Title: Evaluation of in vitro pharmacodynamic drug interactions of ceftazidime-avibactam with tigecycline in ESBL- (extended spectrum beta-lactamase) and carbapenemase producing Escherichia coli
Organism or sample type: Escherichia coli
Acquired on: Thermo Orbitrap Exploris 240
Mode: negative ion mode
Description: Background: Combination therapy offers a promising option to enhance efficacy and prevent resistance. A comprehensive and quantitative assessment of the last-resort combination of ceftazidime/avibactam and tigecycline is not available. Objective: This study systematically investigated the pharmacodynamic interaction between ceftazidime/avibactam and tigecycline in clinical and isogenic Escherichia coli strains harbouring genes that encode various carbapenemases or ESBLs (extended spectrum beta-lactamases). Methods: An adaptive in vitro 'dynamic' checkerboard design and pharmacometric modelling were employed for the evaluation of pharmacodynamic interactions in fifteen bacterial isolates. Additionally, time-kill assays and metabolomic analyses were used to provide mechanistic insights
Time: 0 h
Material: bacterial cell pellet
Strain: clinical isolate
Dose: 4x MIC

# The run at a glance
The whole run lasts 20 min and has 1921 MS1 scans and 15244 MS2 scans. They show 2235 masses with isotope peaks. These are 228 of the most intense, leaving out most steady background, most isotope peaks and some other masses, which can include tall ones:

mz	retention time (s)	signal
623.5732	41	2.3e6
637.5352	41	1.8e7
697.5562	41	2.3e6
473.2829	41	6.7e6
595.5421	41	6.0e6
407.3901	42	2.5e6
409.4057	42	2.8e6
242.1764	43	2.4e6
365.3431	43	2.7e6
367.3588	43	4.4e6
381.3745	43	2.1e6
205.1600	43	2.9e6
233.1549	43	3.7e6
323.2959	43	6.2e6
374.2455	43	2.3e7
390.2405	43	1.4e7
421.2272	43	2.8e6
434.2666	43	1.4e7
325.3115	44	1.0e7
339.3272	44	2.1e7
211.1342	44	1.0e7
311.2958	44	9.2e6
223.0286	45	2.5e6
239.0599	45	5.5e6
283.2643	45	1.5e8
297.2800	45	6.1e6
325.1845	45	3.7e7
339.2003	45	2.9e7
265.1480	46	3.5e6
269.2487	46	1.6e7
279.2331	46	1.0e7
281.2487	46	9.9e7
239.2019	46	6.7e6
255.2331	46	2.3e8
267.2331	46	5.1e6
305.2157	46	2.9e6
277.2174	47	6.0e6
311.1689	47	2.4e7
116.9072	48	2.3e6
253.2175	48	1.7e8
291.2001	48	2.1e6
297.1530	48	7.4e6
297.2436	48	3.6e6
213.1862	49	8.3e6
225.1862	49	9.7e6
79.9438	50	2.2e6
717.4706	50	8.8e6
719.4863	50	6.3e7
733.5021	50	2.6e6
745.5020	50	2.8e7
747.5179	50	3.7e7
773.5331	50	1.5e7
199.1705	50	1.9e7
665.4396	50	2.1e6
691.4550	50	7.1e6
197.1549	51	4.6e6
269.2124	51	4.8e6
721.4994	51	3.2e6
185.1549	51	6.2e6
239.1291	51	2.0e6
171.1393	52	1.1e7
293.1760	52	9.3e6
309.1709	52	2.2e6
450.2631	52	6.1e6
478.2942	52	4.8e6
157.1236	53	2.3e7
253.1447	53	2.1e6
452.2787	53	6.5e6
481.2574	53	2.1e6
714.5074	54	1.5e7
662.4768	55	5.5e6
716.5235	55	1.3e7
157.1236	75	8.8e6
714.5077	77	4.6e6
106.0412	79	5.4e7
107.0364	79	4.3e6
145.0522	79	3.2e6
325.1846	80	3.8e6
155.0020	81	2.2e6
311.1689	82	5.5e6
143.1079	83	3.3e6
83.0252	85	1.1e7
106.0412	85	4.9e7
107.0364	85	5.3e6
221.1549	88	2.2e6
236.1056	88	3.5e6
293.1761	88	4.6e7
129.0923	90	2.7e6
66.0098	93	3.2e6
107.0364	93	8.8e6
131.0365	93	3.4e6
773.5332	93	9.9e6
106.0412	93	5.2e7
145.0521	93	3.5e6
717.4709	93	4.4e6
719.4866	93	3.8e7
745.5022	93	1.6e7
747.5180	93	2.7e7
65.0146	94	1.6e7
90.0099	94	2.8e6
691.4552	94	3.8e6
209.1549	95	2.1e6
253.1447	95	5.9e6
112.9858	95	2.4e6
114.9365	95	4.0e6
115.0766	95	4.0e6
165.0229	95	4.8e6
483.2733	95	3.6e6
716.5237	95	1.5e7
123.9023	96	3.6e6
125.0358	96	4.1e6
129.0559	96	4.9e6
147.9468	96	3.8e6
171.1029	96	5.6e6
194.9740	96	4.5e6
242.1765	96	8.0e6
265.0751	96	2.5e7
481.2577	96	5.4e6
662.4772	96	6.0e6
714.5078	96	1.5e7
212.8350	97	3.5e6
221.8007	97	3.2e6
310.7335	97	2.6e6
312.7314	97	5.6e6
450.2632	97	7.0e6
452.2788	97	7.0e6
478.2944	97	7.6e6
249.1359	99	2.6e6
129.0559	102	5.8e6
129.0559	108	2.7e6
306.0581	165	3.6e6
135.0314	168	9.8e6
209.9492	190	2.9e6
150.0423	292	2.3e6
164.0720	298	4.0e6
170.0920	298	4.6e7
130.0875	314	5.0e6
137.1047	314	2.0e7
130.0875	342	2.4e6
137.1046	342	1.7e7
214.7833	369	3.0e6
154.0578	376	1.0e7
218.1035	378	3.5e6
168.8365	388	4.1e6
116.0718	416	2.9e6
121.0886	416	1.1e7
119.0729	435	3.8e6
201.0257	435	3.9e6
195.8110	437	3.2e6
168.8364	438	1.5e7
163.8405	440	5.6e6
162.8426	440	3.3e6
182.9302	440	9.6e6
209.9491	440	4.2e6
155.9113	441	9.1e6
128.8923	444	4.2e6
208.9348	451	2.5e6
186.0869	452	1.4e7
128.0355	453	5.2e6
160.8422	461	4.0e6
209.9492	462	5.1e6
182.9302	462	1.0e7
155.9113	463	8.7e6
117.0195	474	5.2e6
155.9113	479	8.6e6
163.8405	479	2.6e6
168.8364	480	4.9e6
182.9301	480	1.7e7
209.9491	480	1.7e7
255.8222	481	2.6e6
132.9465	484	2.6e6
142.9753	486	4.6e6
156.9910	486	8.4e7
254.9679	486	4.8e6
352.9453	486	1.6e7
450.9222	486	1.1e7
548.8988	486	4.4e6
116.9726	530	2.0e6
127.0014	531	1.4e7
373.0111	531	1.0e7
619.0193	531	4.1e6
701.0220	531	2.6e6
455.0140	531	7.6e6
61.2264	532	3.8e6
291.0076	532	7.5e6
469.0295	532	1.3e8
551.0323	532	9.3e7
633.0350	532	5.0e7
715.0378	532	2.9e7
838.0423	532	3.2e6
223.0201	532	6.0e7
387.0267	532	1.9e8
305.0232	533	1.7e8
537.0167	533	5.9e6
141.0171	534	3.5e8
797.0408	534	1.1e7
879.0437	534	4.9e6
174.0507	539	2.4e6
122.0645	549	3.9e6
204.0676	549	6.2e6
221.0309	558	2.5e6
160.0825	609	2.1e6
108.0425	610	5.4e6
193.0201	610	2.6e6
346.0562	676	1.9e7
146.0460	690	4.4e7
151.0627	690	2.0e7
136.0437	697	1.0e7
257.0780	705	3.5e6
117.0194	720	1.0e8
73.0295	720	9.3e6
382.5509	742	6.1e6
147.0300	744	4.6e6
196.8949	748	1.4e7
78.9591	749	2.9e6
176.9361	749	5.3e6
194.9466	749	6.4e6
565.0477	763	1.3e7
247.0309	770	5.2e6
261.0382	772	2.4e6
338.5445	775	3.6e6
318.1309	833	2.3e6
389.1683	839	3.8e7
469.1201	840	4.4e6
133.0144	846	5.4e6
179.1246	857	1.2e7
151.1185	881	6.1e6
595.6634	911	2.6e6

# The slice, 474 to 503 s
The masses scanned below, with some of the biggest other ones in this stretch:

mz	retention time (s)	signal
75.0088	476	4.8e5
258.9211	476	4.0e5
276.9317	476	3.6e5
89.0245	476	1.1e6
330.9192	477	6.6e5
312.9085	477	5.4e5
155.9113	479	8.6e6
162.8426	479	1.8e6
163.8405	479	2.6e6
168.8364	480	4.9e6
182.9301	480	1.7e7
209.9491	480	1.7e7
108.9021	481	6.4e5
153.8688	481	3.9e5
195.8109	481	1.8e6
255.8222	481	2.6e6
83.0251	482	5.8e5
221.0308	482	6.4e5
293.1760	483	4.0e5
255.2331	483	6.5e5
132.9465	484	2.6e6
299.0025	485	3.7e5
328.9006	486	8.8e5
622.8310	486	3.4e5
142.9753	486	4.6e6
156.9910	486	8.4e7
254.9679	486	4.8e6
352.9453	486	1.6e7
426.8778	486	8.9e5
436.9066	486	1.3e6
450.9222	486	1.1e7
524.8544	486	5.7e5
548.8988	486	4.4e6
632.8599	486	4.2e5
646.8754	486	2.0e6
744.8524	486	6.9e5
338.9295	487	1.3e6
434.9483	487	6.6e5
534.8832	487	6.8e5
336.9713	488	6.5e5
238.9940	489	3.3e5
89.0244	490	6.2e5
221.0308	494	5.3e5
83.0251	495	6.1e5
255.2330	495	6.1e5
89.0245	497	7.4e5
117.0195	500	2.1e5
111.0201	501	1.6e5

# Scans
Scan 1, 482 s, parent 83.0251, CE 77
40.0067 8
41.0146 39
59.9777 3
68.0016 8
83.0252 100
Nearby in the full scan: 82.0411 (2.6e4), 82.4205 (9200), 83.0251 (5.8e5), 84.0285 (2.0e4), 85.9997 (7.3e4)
C3H3N2O-; most likely C3H4N2O as [M-H]-. No structure assigned.
Possible structures for C3H4N2O [M-H]- (probability):
- 0.43 N-cyanoacetamide, CC(=O)NC#N
- 0.57 something else
Peak assignments:
- 68.0016 = C2N2O-•
- 83.0252 = C3H3N2O- (precursor)

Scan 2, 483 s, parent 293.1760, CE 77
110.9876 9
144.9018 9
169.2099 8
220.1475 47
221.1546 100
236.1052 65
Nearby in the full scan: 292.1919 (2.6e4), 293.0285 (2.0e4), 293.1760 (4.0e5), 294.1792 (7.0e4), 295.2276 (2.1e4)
The ion is best explained as C17H25O4-.
Peak assignments:
- 220.1475 = C14H20O2-•
- 221.1546 = C14H21O2- (loss of C3H4O2)
- 236.1052 = C13H16O4-•

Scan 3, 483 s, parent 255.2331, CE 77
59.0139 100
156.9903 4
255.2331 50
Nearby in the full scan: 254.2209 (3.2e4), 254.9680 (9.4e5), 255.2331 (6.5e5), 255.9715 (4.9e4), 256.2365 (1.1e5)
C16H31O2-; most likely C16H32O2 as [M-H]-. No structure assigned. Class: Fatty Acyls.
Peak assignments:
- 59.0139 = C2H3O2-
- 255.2331 = C16H31O2- (precursor)

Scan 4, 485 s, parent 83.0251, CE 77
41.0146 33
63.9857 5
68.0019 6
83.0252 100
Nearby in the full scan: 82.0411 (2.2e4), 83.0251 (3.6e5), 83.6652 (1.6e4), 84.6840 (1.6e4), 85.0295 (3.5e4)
C3H3N2O-; most likely C3H4N2O as [M-H]-. No structure assigned.
Possible structures for C3H4N2O [M-H]- (probability):
- 0.11 N-cyanoacetamide, CC(=O)NC#N
- 0.89 something else
Peak assignments:
- 68.0019 = C2N2O-•
- 83.0252 = C3H3N2O- (precursor)

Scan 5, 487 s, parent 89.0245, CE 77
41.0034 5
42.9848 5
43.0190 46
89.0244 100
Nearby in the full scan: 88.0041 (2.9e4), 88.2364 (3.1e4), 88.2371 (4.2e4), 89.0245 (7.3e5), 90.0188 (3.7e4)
Composition C3H5O3-; not identified further.
Peak assignments:
- 41.0034 = C2HO- (loss of CH4O2)
- 43.0190 = C2H3O- (loss of CH2O2)
- 89.0244 = C3H5O3- (precursor)

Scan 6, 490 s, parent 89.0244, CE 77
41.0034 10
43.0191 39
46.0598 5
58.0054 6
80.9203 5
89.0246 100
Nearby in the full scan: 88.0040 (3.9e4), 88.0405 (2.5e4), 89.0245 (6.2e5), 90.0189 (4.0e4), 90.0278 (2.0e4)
Composition C3H5O3-; not identified further.
Peak assignments:
- 41.0034 = C2HO- (loss of CH4O2)
- 43.0191 = C2H3O- (loss of CH2O2)
- 89.0246 = C3H5O3- (precursor)

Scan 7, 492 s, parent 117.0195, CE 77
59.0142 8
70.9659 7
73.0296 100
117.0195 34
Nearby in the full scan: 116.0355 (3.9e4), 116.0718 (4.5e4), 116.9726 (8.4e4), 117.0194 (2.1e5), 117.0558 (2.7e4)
C4H5O4-; most likely C4H6O4 as [M-H]-. No structure assigned.
Possible structures for C4H6O4 [M-H]- (probability):
- 0.41 Succinic acid, O=C(O)CCC(=O)O
- 0.06 Methylmalonic acid, CC(C(=O)O)C(=O)O
- 0.05 CC(O)C(=O)C(=O)O
- 0.48 something else
Peak assignments:
- 59.0142 = C2H3O2- (loss of C2H2O2)
- 73.0296 = C3H5O2- (loss of CO2)
- 117.0195 = C4H5O4- (precursor)

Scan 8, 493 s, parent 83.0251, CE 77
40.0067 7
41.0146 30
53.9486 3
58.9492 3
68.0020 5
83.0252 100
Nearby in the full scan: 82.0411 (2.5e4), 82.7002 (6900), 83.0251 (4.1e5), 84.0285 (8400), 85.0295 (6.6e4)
C3H3N2O-; most likely C3H4N2O as [M-H]-. No structure assigned.
Possible structures for C3H4N2O [M-H]- (probability):
- 0.43 N-cyanoacetamide, CC(=O)NC#N
- 0.57 something else
Peak assignments:
- 68.0020 = C2N2O-•
- 83.0252 = C3H3N2O- (precursor)

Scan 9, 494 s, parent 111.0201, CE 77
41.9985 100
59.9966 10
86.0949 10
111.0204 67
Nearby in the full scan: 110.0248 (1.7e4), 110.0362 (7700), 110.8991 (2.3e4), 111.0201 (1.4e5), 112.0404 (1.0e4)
Composition C4H3N2O2-; not identified further.
Peak assignments:
- 41.9985 = CNO- (loss of C3H3NO)
- 111.0204 = C4H3N2O2- (precursor)

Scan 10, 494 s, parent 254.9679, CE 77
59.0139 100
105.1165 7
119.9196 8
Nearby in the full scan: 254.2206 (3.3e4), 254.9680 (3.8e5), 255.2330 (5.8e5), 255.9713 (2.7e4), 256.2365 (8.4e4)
Reads as salt cluster ion (C6H9O6K2-). This scan alone may not settle the call. The spectrum may be mixed.

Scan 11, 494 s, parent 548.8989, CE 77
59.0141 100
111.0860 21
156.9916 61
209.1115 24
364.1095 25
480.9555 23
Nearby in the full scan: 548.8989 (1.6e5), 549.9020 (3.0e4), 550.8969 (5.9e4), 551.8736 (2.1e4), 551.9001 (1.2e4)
Reads as salt cluster ion (C6H8O14F6P2Na3-).

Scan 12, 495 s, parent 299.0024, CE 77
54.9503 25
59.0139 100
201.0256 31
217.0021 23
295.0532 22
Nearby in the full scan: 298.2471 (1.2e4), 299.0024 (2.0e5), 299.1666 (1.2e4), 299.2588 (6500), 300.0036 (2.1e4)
Precursor loses H3PO4 to 201.0256. No formula scored well. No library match.

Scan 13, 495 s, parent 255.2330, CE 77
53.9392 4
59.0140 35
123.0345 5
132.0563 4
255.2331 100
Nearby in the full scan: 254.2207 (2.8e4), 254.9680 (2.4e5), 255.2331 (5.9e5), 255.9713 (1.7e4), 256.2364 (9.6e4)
Composition C16H31O2-; not identified further.
Possible structures for C16H32O2 [M-H]- (probability):
- 0.14 tetradecan-2-yl acetate, CCCCCCCCCCCCC(C)OC(C)=O
- 0.06 Tetradecyl acetate, CCCCCCCCCCCCCCOC(C)=O
- 0.05 tetradecan-6-yl acetate, CCCCCCCCC(CCCCC)OC(C)=O
- 0.05 tetradecan-7-yl acetate, CCCCCCCC(CCCCCC)OC(C)=O
- 0.70 something else
Peak assignments:
- 59.0140 = C2H3O2-
- 255.2331 = C16H31O2- (precursor)

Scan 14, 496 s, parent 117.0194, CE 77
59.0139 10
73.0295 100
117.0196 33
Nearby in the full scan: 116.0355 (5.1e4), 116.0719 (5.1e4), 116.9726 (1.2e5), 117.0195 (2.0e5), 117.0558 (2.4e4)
Composition C4H5O4-; not identified further.
Peak assignments:
- 59.0139 = C2H3O2- (loss of C2H2O2)
- 73.0295 = C3H5O2- (loss of CO2)
- 117.0196 = C4H5O4- (precursor)

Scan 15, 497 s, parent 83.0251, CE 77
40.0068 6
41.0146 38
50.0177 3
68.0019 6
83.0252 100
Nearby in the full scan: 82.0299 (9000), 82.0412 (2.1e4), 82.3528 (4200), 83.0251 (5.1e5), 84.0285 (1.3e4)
C3H3N2O-; most likely C3H4N2O as [M-H]-. No structure assigned.
Possible structures for C3H4N2O [M-H]- (probability):
- 0.43 N-cyanoacetamide, CC(=O)NC#N
- 0.57 something else
Peak assignments:
- 68.0019 = C2N2O-•
- 83.0252 = C3H3N2O- (precursor)

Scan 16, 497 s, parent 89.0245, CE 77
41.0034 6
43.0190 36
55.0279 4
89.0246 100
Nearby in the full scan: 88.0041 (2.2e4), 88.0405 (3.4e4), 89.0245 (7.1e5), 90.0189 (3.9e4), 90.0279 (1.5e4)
Composition C3H5O3-; not identified further.
Peak assignments:
- 41.0034 = C2HO- (loss of CH4O2)
- 43.0190 = C2H3O- (loss of CH2O2)
- 89.0246 = C3H5O3- (precursor)

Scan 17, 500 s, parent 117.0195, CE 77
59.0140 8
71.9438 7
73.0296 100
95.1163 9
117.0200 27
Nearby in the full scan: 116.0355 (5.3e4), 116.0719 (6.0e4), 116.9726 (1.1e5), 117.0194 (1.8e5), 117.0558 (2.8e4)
Composition C4H5O4-; not identified further.
Peak assignments:
- 59.0140 = C2H3O2- (loss of C2H2O2)
- 73.0296 = C3H5O2- (loss of CO2)
- 117.0200 = C4H5O4- (precursor)

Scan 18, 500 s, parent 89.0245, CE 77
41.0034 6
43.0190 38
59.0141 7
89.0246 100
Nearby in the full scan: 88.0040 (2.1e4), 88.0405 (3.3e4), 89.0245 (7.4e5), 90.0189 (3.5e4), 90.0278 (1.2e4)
Composition C3H5O3-; not identified further.
Peak assignments:
- 41.0034 = C2HO- (loss of CH4O2)
- 43.0190 = C2H3O- (loss of CH2O2)
- 59.0141 = C2H3O2- (loss of CH2O)
- 89.0246 = C3H5O3- (precursor)

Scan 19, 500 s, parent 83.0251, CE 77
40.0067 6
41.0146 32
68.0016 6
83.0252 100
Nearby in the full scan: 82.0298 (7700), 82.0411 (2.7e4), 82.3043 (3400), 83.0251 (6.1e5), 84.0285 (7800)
C3H3N2O-; most likely C3H4N2O as [M-H]-. No structure assigned.
Possible structures for C3H4N2O [M-H]- (probability):
- 0.43 N-cyanoacetamide, CC(=O)NC#N
- 0.57 something else
Peak assignments:
- 68.0016 = C2N2O-•
- 83.0252 = C3H3N2O- (precursor)

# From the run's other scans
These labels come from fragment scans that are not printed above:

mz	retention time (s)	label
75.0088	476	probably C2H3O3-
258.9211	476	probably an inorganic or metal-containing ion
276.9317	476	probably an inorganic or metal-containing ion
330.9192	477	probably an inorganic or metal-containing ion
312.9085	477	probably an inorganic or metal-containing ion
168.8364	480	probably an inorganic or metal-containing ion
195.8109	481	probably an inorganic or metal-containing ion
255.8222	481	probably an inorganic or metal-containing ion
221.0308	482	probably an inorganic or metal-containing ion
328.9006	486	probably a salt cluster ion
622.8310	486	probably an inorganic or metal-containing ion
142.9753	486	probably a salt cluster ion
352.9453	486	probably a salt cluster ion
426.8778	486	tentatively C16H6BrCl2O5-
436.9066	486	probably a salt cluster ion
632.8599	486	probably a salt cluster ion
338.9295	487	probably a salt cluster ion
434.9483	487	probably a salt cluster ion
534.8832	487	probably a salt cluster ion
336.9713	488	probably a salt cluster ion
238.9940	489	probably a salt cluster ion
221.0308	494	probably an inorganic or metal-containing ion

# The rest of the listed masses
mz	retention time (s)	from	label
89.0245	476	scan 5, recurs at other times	C3H5O3- (perhaps background, or a peak's tail)
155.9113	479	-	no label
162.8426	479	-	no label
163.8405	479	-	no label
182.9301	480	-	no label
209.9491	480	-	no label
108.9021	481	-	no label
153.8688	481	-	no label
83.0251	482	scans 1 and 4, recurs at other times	probably C3H4N2O [M-H]- (perhaps background, or a peak's tail)
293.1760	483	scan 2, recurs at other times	C17H25O4- (perhaps background, or a peak's tail)
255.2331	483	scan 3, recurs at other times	probably C16H32O2 [M-H]- (perhaps background, or a peak's tail)
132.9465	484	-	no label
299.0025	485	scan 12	no label
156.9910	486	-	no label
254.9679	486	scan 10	probably a salt cluster ion
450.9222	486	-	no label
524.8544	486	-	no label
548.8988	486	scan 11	probably a salt cluster ion
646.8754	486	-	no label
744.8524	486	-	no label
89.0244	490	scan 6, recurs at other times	C3H5O3- (perhaps background, or a peak's tail)
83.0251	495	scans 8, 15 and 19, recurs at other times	probably C3H4N2O [M-H]- (perhaps background, or a peak's tail)
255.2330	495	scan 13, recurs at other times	C16H31O2- (perhaps background, or a peak's tail)
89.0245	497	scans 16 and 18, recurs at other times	C3H5O3- (perhaps background, or a peak's tail)
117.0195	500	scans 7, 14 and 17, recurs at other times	probably C4H6O4 [M-H]- (perhaps background, or a peak's tail)
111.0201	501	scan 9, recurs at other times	C4H3N2O2- (perhaps background, or a peak's tail)